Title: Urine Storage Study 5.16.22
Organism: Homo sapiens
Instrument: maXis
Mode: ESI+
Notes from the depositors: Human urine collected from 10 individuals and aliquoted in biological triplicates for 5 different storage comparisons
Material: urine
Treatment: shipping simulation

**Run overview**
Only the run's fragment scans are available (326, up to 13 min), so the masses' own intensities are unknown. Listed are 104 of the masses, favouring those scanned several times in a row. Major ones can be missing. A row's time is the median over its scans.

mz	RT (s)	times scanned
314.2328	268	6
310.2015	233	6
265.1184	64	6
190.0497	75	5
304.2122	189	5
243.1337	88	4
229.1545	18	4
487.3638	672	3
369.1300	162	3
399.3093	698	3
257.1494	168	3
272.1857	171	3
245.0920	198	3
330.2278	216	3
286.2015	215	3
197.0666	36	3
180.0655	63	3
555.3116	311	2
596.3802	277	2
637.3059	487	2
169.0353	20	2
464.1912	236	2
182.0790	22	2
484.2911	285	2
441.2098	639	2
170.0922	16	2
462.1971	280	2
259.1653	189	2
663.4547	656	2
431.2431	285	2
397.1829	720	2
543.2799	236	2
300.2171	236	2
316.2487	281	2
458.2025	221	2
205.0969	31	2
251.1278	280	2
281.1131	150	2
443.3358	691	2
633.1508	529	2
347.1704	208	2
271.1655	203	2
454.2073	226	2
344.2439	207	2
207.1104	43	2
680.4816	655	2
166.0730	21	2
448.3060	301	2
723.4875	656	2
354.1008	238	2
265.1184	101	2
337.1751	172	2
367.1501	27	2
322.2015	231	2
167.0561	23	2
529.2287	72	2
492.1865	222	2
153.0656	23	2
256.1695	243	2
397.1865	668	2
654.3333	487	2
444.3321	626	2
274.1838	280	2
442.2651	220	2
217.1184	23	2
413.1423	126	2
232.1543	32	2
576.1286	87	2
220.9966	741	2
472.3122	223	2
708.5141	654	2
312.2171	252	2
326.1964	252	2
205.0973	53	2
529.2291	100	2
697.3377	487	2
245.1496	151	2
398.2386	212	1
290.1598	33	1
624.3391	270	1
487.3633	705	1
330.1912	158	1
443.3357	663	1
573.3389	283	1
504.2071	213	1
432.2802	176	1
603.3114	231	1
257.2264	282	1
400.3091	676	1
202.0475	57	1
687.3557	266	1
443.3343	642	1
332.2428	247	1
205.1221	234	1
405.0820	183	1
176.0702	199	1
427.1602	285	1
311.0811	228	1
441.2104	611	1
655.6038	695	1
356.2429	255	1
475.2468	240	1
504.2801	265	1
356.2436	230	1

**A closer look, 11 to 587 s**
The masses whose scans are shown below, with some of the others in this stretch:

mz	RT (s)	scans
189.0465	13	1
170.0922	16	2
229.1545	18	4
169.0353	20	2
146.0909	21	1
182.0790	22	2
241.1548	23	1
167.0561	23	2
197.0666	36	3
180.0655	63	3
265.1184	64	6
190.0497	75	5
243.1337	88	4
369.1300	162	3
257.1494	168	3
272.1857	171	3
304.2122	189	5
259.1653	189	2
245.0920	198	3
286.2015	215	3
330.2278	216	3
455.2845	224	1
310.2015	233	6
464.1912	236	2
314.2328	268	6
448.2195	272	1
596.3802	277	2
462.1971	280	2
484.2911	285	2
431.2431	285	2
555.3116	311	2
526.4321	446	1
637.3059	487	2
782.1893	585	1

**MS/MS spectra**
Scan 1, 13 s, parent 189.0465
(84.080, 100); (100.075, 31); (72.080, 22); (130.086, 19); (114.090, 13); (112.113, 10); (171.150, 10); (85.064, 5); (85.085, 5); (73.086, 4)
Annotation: Unknown.

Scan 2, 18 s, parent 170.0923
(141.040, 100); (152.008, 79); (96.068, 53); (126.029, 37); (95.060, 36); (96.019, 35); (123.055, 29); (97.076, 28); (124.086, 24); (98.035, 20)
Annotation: Ion C7H12N3O2+, likely [M+H]+ of C7H11N3O2; structure open.
Possible structures for C7H11N3O2 [M+H]+ (probability): 3-methylhistidine, Cn1cncc1CC(N)C(=O)O: 0.23 | 1-Methyl-L-histidine, Cn1cnc(CC(N)C(=O)O)c1: 0.06 | none of these: 0.71
Peaks: 126.029: C4H4N3O2+ loss of C3H8 | 124.086: C6H10N3+ loss of CH2O2 | 123.055: C6H7N2O+ loss of CH5NO | 98.035: C3H4N3O+ loss of C4H8O | 97.076: C5H9N2+ loss of C2H3NO2 | 96.019: C3H2N3O+ loss of C4H10O | 95.060: C5H7N2+ loss of C2H5NO2

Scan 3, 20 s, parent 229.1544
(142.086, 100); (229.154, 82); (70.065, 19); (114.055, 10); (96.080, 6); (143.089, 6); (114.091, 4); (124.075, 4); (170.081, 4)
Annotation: [M]+ of C11H21N2O3; best candidate, uncertain: Tmap, CC(C(=O)N1CCCC1C(=O)[O-])[N+](C)(C)C.
Possible structures (probability): Tmap, CC(C(=O)N1CCCC1C(=O)[O-])[N+](C)(C)C as [M]+: 0.68 | C[N+](C)(C)CCC(=O)N1CCCC1C(=O)O as [M]+ (in silico): 0.03 | none of these: 0.29
Peaks: 229.154: C11H21N2O3+ precursor | 142.086: C7H12NO2+ loss of C4H9NO | 124.075: C7H10NO+ | 114.091: C6H12NO+ | 114.055: C5H8NO2+ | 96.080: C6H10N+ | 70.065: C4H8N+

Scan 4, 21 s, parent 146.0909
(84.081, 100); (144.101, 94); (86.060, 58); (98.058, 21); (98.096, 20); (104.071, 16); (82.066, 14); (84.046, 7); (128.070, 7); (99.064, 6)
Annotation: By mass alone: 104.071 C4H10NO2+, 86.060 C4H8NO+.

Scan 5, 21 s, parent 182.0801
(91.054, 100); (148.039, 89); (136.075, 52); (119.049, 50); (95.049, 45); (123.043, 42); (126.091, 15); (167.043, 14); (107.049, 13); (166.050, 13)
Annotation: Losses from the precursor: CH2O2 to 136.075. By mass alone: 136.075 C8H10NO+, 126.091 C7H12NO+, 107.049 C7H7O+, 91.054 C7H7+. Commonly read as 136.075 (tyrosine immonium), 91.054 (benzyl or tropylium), though other structures fit.

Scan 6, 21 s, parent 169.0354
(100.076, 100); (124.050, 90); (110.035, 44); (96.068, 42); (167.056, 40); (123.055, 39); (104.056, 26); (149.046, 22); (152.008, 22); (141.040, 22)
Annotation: Ion C5H5N4O3+, likely [M+H]+ of C5H4N4O3; structure open. Some main peaks are unassigned, so the spectrum may be mixed.

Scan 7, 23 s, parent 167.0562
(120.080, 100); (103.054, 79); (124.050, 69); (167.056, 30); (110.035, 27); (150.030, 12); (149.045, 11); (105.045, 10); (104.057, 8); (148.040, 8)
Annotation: Ion C6H7N4O2+, likely [M+H]+ of C6H6N4O2; structure open. Some main peaks are unassigned, so the spectrum may be mixed.

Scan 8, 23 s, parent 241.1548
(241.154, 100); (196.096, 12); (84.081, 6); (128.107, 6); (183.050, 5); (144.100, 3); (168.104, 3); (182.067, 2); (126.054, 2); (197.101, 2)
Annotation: Tentative composition C12H21N2O3+.
Possible structures (probability): N,N-dimethyl-prolyl-proline, C[N+]1(C)CCCC1C(=O)N1CCCC1C(=O)O as [M]+: 0.21 | CN1CCCC(C(=O)N2CCCC2C(=O)O)C1 as [M+H]+: 0.03 | none of these: 0.76
Peaks: 241.154: C12H21N2O3+ precursor | 196.096: C10H14NO3+ loss of C2H7N | 128.107: C7H14NO+ | 126.054: C6H8NO2+ | 84.081: C5H10N+

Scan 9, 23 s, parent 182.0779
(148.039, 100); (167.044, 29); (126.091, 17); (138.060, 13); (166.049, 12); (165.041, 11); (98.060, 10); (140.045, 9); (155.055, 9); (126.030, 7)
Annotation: By mass alone: 140.045 C5H6N3O2+, 126.091 C7H12NO+, 98.060 C5H8NO+.

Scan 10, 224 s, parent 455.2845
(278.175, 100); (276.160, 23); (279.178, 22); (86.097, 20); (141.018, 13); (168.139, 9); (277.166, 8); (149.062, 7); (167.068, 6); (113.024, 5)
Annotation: By mass alone: 141.018 C6H5O4+, 113.024 C5H5O3+, 86.097 C5H12N+. Commonly read as 86.097 (leucine or isoleucine immonium), though other structures fit.

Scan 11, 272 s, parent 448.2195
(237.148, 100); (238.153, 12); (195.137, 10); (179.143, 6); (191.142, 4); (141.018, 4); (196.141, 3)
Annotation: Ion C20H34NO10+, likely [M+NH4]+ of C20H30O10; structure open.
Peaks: 237.148: C14H21O3+ | 195.137: C12H19O2+ | 191.142: C13H19O+ | 179.143: C12H19O+

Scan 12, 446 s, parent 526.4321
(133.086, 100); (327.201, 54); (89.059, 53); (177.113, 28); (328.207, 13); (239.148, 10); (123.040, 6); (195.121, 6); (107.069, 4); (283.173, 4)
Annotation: Tentative composition C27H60NO8+. The call may need more than this one scan.
Peaks: 327.201: C14H31O8+ | 283.173: C12H27O7+ | 239.148: C10H23O6+ | 107.069: C4H11O3+

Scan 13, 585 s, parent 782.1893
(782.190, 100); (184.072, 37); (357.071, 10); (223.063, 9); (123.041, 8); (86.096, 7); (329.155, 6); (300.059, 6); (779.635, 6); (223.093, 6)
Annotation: By mass alone: 86.096 C5H12N+.

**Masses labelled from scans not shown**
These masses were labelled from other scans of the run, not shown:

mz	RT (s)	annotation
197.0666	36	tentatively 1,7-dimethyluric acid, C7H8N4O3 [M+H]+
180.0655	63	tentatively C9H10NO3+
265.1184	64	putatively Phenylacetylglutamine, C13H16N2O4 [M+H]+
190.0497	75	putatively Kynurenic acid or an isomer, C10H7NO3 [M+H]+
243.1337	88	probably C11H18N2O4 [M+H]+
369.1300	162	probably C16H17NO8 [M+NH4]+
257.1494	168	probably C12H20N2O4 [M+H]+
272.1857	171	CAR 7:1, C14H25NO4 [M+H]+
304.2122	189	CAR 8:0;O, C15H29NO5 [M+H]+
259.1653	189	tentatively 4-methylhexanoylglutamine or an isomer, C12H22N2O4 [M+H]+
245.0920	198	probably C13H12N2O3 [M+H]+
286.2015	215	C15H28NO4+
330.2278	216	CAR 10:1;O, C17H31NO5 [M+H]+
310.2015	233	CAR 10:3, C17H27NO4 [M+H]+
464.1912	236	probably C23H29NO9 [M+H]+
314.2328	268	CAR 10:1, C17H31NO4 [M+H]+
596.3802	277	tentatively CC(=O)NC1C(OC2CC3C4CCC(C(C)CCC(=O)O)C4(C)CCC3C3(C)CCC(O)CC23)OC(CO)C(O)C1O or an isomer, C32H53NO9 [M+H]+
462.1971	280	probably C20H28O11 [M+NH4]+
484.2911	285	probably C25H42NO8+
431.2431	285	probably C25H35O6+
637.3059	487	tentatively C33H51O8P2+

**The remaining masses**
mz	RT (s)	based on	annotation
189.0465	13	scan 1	unknown
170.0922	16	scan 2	probably C7H11N3O2 [M+H]+
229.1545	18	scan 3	tentatively Tmap, C11H21N2O3 [M]+
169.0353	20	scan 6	probably C5H4N4O3 [M+H]+ (the spectrum may be mixed)
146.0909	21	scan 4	unknown
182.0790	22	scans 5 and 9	unknown
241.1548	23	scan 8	tentatively C12H21N2O3+
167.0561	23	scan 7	probably C6H6N4O2 [M+H]+ (the spectrum may be mixed)
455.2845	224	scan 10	unknown
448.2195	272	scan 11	probably C20H30O10 [M+NH4]+
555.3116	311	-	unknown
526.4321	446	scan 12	tentatively C27H60NO8+
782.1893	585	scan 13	unknown